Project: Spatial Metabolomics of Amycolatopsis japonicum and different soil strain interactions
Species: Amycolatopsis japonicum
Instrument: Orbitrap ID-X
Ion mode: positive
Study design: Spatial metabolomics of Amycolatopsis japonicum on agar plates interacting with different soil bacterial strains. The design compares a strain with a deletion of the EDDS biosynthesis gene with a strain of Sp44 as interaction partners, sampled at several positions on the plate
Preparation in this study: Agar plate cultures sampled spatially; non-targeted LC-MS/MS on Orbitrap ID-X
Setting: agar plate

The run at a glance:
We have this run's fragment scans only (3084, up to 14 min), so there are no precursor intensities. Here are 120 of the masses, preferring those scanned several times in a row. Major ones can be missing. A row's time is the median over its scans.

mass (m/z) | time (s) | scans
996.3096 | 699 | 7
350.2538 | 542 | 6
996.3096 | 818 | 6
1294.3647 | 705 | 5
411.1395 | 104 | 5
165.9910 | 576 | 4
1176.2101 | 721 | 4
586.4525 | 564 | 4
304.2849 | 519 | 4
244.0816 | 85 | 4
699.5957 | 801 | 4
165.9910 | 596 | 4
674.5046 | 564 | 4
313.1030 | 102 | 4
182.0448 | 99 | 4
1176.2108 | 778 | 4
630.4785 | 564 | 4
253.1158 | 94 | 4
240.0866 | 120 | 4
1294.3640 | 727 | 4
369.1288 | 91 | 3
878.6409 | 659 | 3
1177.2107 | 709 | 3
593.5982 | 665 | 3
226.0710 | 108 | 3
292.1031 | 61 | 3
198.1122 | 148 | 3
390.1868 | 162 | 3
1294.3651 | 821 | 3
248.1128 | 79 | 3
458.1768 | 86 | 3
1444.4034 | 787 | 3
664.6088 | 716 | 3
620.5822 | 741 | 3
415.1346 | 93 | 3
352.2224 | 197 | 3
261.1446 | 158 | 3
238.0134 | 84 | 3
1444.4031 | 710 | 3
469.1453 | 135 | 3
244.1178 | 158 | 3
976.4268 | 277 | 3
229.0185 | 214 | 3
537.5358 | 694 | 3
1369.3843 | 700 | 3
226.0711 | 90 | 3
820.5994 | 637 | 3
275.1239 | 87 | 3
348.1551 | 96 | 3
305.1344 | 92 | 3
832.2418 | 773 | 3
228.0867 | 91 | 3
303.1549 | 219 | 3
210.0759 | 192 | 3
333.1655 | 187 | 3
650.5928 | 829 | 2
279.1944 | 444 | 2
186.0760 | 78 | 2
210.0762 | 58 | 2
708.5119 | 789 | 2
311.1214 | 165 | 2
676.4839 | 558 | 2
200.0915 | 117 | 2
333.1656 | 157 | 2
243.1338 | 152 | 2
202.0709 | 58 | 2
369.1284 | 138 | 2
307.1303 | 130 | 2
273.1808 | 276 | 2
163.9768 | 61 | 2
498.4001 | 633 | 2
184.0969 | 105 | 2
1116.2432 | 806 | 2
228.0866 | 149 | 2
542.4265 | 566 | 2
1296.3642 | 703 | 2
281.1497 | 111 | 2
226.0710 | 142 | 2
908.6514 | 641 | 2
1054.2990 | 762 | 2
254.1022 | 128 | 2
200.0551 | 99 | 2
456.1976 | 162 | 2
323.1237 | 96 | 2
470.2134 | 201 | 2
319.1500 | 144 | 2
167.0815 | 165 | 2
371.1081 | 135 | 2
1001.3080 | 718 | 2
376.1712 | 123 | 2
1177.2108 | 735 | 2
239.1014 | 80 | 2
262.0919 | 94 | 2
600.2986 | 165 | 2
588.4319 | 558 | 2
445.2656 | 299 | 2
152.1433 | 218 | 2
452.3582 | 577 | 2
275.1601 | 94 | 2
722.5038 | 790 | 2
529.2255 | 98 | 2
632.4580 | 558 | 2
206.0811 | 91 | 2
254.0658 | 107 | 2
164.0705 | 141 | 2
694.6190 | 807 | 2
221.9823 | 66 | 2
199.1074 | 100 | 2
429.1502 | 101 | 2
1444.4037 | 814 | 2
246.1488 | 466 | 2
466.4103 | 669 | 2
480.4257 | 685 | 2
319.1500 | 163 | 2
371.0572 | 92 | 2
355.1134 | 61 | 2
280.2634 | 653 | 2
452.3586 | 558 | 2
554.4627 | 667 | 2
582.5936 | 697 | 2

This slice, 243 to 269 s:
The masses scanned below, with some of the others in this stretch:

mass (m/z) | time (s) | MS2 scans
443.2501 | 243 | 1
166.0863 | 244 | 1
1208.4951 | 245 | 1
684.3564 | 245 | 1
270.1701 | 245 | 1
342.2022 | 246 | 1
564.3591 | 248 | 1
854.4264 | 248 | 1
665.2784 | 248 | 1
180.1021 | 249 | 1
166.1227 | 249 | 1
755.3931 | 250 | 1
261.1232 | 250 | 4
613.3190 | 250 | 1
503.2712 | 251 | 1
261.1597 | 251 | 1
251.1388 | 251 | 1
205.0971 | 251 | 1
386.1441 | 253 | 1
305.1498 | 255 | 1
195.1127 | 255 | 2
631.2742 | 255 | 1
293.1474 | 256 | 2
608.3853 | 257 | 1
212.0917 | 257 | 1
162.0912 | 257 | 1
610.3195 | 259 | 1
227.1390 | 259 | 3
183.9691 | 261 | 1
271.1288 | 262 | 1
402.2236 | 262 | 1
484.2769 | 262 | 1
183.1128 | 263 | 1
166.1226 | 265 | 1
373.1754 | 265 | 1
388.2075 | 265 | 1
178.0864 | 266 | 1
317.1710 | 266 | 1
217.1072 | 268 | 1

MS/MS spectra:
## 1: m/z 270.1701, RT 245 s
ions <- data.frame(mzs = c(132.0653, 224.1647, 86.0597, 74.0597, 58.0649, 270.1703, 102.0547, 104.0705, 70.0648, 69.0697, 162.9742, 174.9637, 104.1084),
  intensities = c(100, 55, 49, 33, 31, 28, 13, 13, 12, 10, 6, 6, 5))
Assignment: Ion C14H24NO4+, likely [M+H]+ of C14H23NO4; structure open. Estimated probability 0.79. Class: Carboxylic acids and derivatives.
Assigned peaks:
270.1703 = C14H24NO4+ precursor
224.1647 = C13H22NO2+ (CH2O2 lost)
132.0653 = C5H10NO3+
104.0705 = C4H10NO2+
102.0547 = C4H8NO2+
86.0597 = C4H8NO+
74.0597 = C3H8NO+
70.0648 = C4H8N+
69.0697 = C5H9+
58.0649 = C3H8N+

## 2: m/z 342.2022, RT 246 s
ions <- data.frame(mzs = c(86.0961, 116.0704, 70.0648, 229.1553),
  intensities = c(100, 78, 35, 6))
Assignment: Ion C16H28N3O5+, likely [M+H]+ of C16H27N3O5; structure open. Estimated probability 0.99.
Assigned peaks:
229.1553 = C11H21N2O3+
116.0704 = C5H10NO2+
86.0961 = C5H12N+
70.0648 = C4H8N+

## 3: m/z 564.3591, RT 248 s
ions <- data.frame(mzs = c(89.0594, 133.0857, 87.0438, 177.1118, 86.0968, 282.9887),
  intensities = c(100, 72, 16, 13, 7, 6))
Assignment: Best structure, with high confidence: dodecaethylene glycol, OCCOCCOCCOCCOCCOCCOCCOCCOCCOCCOCCOCCO (C24H50O13, [M+NH4]+). Estimated probability 0.96. Class: Organooxygen compounds.
Possible structures for C24H50O13 [M+NH4]+ (probability):
dodecaethylene glycol, OCCOCCOCCOCCOCCOCCOCCOCCOCCOCCOCCOCCO 0.96
none of these 0.04
Assigned peaks:
177.1118 = C8H17O4+ from *CCOCCOCCOCCO
133.0857 = C6H13O3+ from *CCOCCOCCO
89.0594 = C4H9O2+ from *CCOCCO
87.0438 = C4H7O2+

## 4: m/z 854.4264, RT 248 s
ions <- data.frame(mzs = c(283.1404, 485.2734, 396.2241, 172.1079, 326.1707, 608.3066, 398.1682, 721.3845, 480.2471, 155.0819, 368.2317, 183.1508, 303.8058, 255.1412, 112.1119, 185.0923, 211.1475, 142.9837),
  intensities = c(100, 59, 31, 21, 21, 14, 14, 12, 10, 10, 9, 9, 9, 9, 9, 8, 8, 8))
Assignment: Low-mass fragments fit 172.1079 C7H14N3O2+, 112.1119 C7H14N+.

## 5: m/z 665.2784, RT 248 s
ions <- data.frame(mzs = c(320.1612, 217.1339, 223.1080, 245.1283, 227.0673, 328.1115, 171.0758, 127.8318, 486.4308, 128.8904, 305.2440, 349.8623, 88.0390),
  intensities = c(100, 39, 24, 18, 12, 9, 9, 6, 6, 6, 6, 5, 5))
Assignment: Low-mass fragments fit 171.0758 C7H11N2O3+, 88.0390 C3H6NO2+.

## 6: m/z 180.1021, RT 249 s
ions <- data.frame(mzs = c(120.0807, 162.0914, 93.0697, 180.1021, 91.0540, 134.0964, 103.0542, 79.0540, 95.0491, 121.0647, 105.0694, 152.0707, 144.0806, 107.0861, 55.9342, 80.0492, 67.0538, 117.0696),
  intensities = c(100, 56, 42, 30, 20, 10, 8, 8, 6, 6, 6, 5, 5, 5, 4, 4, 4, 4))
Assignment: Ion C10H14NO2+, likely [M+H]+ of C10H13NO2; structure open. Estimated probability 0.84.
Assigned peaks:
180.1021 = C10H14NO2+ precursor
162.0914 = C10H12NO+ (H2O lost)
152.0707 = C8H10NO2+ (C2H4 lost)
144.0806 = C10H10N+ (2 H2O lost)
134.0964 = C9H12N+ (CH2O2 lost)
121.0647 = C8H9O+ (C2H5NO lost)
120.0807 = C8H10N+ (C2H4O2 lost)
107.0861 = C8H11+ (C2H3NO2 lost)
105.0694 = C8H9+ (C2H5NO2 lost)
103.0542 = C8H7+ (C2H7NO2 lost)
95.0491 = C6H7O+ (C4H7NO lost)
93.0697 = C7H9+ (C3H5NO2 lost)
91.0540 = C7H7+ (C3H7NO2 lost)
80.0492 = C5H6N+
79.0540 = C6H7+

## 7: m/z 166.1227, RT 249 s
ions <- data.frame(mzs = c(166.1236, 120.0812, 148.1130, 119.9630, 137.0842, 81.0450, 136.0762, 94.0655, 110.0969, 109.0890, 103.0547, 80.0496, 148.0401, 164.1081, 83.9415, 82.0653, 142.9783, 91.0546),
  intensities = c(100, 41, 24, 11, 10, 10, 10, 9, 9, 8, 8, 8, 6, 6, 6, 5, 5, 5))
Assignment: Composition C10H16NO+; not identified further. Estimated probability 0.97.
Assigned peaks:
166.1236 = C10H16NO+ precursor
137.0842 = C8H11NO+•
136.0762 = C8H10NO+ (C2H6 lost)
120.0812 = C8H10N+ (C2H6O lost)
110.0969 = C7H12N+ (C3H4O lost)
103.0547 = C8H7+
94.0655 = C6H8N+ (C4H8O lost)
91.0546 = C7H7+ (C3H9NO lost)
82.0653 = C5H8N+ (C5H8O lost)
80.0496 = C5H6N+ (C5H10O lost)

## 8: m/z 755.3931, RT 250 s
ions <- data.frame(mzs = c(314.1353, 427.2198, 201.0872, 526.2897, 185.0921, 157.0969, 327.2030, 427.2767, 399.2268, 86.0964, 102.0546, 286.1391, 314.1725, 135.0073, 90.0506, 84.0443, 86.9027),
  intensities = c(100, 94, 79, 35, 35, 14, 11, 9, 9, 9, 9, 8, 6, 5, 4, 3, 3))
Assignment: Low-mass fragments fit 157.0969 C7H13N2O2+, 102.0546 C4H8NO2+, 86.0964 C5H12N+.

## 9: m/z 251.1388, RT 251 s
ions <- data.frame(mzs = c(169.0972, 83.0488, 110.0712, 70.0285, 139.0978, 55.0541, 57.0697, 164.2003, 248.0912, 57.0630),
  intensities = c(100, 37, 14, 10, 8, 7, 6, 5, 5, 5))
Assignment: Best ion formula, uncertain: C13H19N2O3+. Estimated probability 0.73.
Possible structures for C13H18N2O3 [M+H]+ (probability):
Bohemamine D, CC(C)=CC(=O)NC1=CC(=O)C2(O)CCC(C)N12 0.11
none of these 0.89
Assigned peaks:
169.0972 = C8H13N2O2+ (C5H6O lost)
83.0488 = C5H7O+
70.0285 = C3H4NO+
57.0697 = C4H9+
55.0541 = C4H7+

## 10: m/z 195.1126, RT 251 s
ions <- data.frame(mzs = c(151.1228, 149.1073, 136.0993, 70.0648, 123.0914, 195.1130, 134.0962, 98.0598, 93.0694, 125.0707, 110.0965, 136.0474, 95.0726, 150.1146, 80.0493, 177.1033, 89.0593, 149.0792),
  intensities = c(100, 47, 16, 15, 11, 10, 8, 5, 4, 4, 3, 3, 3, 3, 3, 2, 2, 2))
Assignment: Ion C10H15N2O2+, likely [M+H]+ of C10H14N2O2; structure open. Estimated probability 0.89. Class: Diazines.
Assigned peaks:
195.1130 = C10H15N2O2+ precursor
151.1228 = C9H15N2+ (CO2 lost)
149.1073 = C9H13N2+ (CH2O2 lost)
136.0993 = C8H12N2+•
134.0962 = C9H12N+ (CH3NO2 lost)
123.0914 = C7H11N2+ (C3H4O2 lost)
98.0598 = C5H8NO+ (C5H7NO lost)
93.0694 = C7H9+
70.0648 = C4H8N+

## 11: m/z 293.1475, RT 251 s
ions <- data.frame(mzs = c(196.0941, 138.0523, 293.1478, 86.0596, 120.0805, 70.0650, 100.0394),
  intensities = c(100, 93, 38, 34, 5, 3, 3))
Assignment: Ion C13H22N2NaO4+, likely [M+Na]+ of C13H22N2O4; structure open. Estimated probability 0.98. Class: Carboxylic acids and derivatives.
Assigned peaks:
293.1478 = C13H22N2NaO4+ precursor
196.0941 = C8H15NNaO3+ (C5H7NO lost)
138.0523 = C5H9NNaO2+
120.0805 = C8H10N+
86.0596 = C4H8NO+

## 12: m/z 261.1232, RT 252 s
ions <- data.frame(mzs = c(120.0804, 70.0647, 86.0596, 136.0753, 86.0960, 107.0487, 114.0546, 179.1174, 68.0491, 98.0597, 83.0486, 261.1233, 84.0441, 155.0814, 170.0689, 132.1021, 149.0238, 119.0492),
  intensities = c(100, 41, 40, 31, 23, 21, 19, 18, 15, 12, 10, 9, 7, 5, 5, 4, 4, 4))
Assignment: Ion C14H17N2O3+, likely [M+H]+ of C14H16N2O3; structure open. Estimated probability 0.92. Class: Carboxylic acids and derivatives.
Assigned peaks:
261.1233 = C14H17N2O3+ precursor
179.1174 = C10H15N2O+ (C4H2O2 lost)
155.0814 = C7H11N2O2+
149.0238 = C8H5O3+
136.0753 = C8H10NO+
120.0804 = C8H10N+
114.0546 = C5H8NO2+
107.0487 = C7H7O+
98.0597 = C5H8NO+
86.0960 = C5H12N+
86.0596 = C4H8NO+
84.0441 = C4H6NO+
83.0486 = C5H7O+
70.0647 = C4H8N+
68.0491 = C4H6N+

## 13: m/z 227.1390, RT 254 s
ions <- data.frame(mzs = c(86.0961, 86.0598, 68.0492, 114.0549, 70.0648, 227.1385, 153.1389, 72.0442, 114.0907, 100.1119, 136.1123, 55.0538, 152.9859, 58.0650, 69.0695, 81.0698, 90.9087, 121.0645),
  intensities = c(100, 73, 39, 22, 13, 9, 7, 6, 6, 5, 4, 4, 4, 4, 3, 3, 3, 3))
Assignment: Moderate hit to cyclo(L-Leu-L-4-Hyp), OC1CC2C(=O)NC(CC(C)C)C(=O)N2C1; C11H18N2O3 as [M+H]+. The formula is firmer than the structure.
Assigned peaks:
227.1385 = C11H19N2O3+ precursor
153.1389 = C9H17N2+ (C2H2O3 lost)
136.1123 = C9H14N+ (C2H5NO3 lost)
114.0907 = C6H12NO+
114.0549 = C5H8NO2+
86.0961 = C5H12N+
86.0598 = C4H8NO+
81.0698 = C6H9+
72.0442 = C3H6NO+
70.0648 = C4H8N+
69.0695 = C5H9+
68.0492 = C4H6N+
58.0650 = C3H8N+

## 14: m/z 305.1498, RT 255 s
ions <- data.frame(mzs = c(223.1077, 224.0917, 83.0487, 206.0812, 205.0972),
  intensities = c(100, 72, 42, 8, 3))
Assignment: Best ion formula, uncertain: C16H21N2O4+. Estimated probability 0.57.
Assigned peaks:
224.0917 = C11H14NO4+ (C5H7N lost)
223.1077 = C11H15N2O3+ (C5H6O lost)
206.0812 = C11H12NO3+ (C5H9NO lost)
83.0487 = C5H7O+

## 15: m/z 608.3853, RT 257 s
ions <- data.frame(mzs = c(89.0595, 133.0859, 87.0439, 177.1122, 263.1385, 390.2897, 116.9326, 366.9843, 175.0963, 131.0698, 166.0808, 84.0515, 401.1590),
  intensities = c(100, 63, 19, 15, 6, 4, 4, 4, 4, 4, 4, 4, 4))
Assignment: Best structure, with high confidence: HO-PEG13-OH, OCCOCCOCCOCCOCCOCCOCCOCCOCCOCCOCCOCCOCCO (C26H54O14, [M+NH4]+). Estimated probability 0.96. Class: Organooxygen compounds.
Possible structures for C26H54O14 [M+NH4]+ (probability):
HO-PEG13-OH, OCCOCCOCCOCCOCCOCCOCCOCCOCCOCCOCCOCCOCCO 0.96
none of these 0.04
Assigned peaks:
177.1122 = C8H17O4+ from *CCOCCOCCOCCO
133.0859 = C6H13O3+ from *CCOCCOCCO
89.0595 = C4H9O2+ from *CCOCCO
87.0439 = C4H7O2+

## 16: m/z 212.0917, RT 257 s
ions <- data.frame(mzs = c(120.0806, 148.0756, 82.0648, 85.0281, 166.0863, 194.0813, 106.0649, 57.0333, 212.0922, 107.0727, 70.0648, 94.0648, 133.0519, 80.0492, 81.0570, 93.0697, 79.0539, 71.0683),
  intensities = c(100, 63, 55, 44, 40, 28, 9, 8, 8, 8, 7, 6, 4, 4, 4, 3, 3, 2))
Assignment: Ion C10H14NO4+, likely [M+H]+ of C10H13NO4; structure open. Estimated probability 0.98.
Assigned peaks:
212.0922 = C10H14NO4+ precursor
194.0813 = C10H12NO3+ (H2O lost)
166.0863 = C9H12NO2+ (CH2O2 lost)
148.0756 = C9H10NO+ (CH2O2 + H2O lost)
120.0806 = C8H10N+ (C2H4O4 lost)
106.0649 = C7H8N+
94.0648 = C6H8N+
85.0281 = C4H5O2+
82.0648 = C5H8N+
80.0492 = C5H6N+
70.0648 = C4H8N+
57.0333 = C3H5O+

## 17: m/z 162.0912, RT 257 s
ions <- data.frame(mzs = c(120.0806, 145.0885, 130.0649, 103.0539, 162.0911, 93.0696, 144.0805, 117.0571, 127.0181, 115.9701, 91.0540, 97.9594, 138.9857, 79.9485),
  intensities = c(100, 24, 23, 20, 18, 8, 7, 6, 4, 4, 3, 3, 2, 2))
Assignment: Composition C10H12NO+; not identified further. Estimated probability 1.00.
Assigned peaks:
162.0911 = C10H12NO+ precursor
145.0885 = C10H11N+•
144.0805 = C10H10N+ (H2O lost)
130.0649 = C9H8N+ (CH4O lost)
120.0806 = C8H10N+ (C2H2O lost)
103.0539 = C8H7+ (C2H5NO lost)
93.0696 = C7H9+ (C3H3NO lost)

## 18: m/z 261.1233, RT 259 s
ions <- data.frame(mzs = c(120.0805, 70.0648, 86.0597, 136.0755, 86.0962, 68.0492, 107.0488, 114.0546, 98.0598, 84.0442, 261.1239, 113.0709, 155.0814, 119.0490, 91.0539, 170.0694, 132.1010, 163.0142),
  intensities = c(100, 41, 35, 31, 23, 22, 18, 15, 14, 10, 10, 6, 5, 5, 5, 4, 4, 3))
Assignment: Ion C14H17N2O3+, likely [M+H]+ of C14H16N2O3; structure open. Estimated probability 0.93. Class: Carboxylic acids and derivatives.
Assigned peaks:
261.1239 = C14H17N2O3+ precursor
155.0814 = C7H11N2O2+
136.0755 = C8H10NO+
120.0805 = C8H10N+
119.0490 = C8H7O+
114.0546 = C5H8NO2+
113.0709 = C5H9N2O+
107.0488 = C7H7O+
98.0598 = C5H8NO+
91.0539 = C7H7+
86.0962 = C5H12N+
86.0597 = C4H8NO+
84.0442 = C4H6NO+
70.0648 = C4H8N+
68.0492 = C4H6N+

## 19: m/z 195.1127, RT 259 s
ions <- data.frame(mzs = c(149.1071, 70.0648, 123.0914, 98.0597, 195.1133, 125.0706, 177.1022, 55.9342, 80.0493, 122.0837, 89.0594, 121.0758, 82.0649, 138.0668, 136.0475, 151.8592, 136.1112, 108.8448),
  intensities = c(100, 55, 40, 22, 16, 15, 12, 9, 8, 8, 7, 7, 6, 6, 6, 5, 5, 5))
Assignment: Composition C10H15N2O2+; not identified further. Estimated probability 0.99.
Assigned peaks:
195.1133 = C10H15N2O2+ precursor
177.1022 = C10H13N2O+ (H2O lost)
149.1071 = C9H13N2+ (CH2O2 lost)
136.1112 = C9H14N+ (CHNO2 lost)
125.0706 = C6H9N2O+ (C4H6O lost)
123.0914 = C7H11N2+ (C3H4O2 lost)
121.0758 = C7H9N2+ (C3H6O2 lost)
98.0597 = C5H8NO+ (C5H7NO lost)
82.0649 = C5H8N+
80.0493 = C5H6N+
70.0648 = C4H8N+

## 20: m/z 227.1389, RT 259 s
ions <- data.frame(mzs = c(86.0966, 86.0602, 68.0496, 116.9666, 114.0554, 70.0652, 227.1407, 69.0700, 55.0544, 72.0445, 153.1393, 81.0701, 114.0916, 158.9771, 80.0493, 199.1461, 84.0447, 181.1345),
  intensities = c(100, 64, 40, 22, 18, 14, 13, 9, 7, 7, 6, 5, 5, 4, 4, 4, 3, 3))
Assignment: Tentative: cyclo(L-Leu-L-4-Hyp) (C11H18N2O3, [M+H]+), CC(C)CC1NC(=O)C2CC(O)CN2C1=O, or a close isomer. (Carboxylic acids and derivatives).
Assigned peaks:
227.1407 = C11H19N2O3+ precursor
153.1393 = C9H17N2+ (C2H2O3 lost)
114.0916 = C6H12NO+
114.0554 = C5H8NO2+
86.0966 = C5H12N+
86.0602 = C4H8NO+
81.0701 = C6H9+
80.0493 = C5H6N+
72.0445 = C3H6NO+
70.0652 = C4H8N+
69.0700 = C5H9+
68.0496 = C4H6N+

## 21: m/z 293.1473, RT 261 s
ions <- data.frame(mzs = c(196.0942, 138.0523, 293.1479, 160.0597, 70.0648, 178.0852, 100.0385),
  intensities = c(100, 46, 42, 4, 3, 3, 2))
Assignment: Ion C13H22N2NaO4+, likely [M+Na]+ of C13H22N2O4; structure open. Estimated probability 0.99.
Possible structures for C13H22N2O4 [M+Na]+ (probability):
CCC(C)C(NC(C)=O)C(=O)N1CCCC1C(=O)O (in silico) 0.06
CC(=O)NC(CC(C)C)C(=O)N1CCCC1C(=O)O 0.04
none of these 0.90
Assigned peaks:
293.1479 = C13H22N2NaO4+ precursor
196.0942 = C8H15NNaO3+ (C5H7NO lost)
138.0523 = C5H9NNaO2+

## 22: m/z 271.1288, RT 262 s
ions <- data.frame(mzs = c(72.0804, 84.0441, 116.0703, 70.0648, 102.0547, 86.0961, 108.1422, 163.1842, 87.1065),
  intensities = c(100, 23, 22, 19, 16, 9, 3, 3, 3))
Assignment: Composition C12H19N2O5+; not identified further. Estimated probability 0.97. Class: Carboxylic acids and derivatives.
Assigned peaks:
116.0703 = C5H10NO2+
102.0547 = C4H8NO2+
86.0961 = C5H12N+
84.0441 = C4H6NO+
72.0804 = C4H10N+
70.0648 = C4H8N+

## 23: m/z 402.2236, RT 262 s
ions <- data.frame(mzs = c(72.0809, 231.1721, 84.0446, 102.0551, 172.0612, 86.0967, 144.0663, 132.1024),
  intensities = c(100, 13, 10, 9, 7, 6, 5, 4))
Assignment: Ion C18H32N3O7+, likely [M+H]+ of C18H31N3O7; structure open. Estimated probability 0.95.
Assigned peaks:
231.1721 = C14H21N3+•
102.0551 = C4H8NO2+
86.0967 = C5H12N+
84.0446 = C4H6NO+
72.0809 = C4H10N+

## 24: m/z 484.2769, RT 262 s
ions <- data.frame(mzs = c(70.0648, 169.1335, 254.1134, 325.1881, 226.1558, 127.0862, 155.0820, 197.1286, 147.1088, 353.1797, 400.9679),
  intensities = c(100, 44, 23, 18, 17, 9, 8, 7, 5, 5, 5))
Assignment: Ion C22H38N5O7+, likely [M+H]+ of C22H37N5O7; structure open. Estimated probability 1.00.
Assigned peaks:
325.1881 = C17H27NO5+•
254.1134 = C11H16N3O4+
197.1286 = C10H17N2O2+
169.1335 = C9H17N2O+
155.0820 = C7H11N2O2+
127.0862 = C6H11N2O+
70.0648 = C4H8N+

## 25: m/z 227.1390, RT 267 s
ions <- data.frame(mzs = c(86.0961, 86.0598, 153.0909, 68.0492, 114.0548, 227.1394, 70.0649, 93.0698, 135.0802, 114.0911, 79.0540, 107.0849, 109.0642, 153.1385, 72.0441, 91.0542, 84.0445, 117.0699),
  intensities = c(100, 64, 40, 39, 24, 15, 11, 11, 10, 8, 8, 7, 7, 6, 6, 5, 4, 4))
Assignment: Ion C11H19N2O3+, likely [M+H]+ of C11H18N2O3; structure open. Estimated probability 1.00. Class: Carboxylic acids and derivatives.
Possible structures for C11H18N2O3 [M+H]+ (probability):
CC(C)CC1NC(=O)C2C(O)CCN2C1=O 0.11
none of these 0.89
Assigned peaks:
227.1394 = C11H19N2O3+ precursor
153.1385 = C9H17N2+ (C2H2O3 lost)
153.0909 = C9H13O2+ (C2H6N2O lost)
135.0802 = C9H11O+ (C2H8N2O2 lost)
117.0699 = C9H9+
114.0911 = C6H12NO+
114.0548 = C5H8NO2+
109.0642 = C7H9O+
107.0849 = C8H11+
93.0698 = C7H9+
91.0542 = C7H7+
86.0961 = C5H12N+
86.0598 = C4H8NO+
84.0445 = C4H6NO+
79.0540 = C6H7+
72.0441 = C3H6NO+
70.0649 = C4H8N+
68.0492 = C4H6N+

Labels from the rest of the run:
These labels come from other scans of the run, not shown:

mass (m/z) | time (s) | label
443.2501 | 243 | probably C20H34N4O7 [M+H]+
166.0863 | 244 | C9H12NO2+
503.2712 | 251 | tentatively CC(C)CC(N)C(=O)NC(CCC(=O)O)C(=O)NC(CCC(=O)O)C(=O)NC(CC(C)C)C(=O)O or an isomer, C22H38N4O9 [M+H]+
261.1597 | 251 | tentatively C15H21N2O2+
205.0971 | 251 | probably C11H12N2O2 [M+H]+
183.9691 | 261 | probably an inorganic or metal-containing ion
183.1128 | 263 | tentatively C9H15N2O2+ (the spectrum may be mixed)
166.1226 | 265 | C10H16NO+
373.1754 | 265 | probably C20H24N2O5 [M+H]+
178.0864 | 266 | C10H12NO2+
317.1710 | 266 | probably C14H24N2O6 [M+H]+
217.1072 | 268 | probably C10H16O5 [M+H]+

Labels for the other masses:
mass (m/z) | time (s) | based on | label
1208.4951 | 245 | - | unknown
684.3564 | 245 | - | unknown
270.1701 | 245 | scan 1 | probably C14H23NO4 [M+H]+
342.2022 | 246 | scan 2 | probably C16H27N3O5 [M+H]+
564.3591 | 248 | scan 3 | dodecaethylene glycol, C24H50O13 [M+NH4]+, usually a lab contaminant
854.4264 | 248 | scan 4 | unknown
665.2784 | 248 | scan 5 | unknown
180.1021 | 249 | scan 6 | probably C10H13NO2 [M+H]+
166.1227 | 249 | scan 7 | C10H16NO+
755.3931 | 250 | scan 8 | unknown
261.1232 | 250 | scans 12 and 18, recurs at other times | probably C14H16N2O3 [M+H]+ (perhaps background, or a peak's tail)
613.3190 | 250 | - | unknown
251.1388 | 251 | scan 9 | tentatively C13H19N2O3+
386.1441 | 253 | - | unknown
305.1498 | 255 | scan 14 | tentatively C16H21N2O4+
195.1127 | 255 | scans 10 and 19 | probably C10H14N2O2 [M+H]+
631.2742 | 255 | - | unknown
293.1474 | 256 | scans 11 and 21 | probably C13H22N2O4 [M+Na]+
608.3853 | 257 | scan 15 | HO-PEG13-OH, C26H54O14 [M+NH4]+, usually a lab contaminant
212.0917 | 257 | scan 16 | probably C10H13NO4 [M+H]+
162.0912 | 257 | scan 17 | C10H12NO+
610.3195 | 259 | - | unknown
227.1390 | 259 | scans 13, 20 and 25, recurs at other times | tentatively cyclo(L-Leu-L-4-Hyp) or an isomer, C11H18N2O3 [M+H]+ (perhaps background, or a peak's tail)
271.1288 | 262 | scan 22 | C12H19N2O5+
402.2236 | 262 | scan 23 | probably C18H31N3O7 [M+H]+
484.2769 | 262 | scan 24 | probably C22H37N5O7 [M+H]+
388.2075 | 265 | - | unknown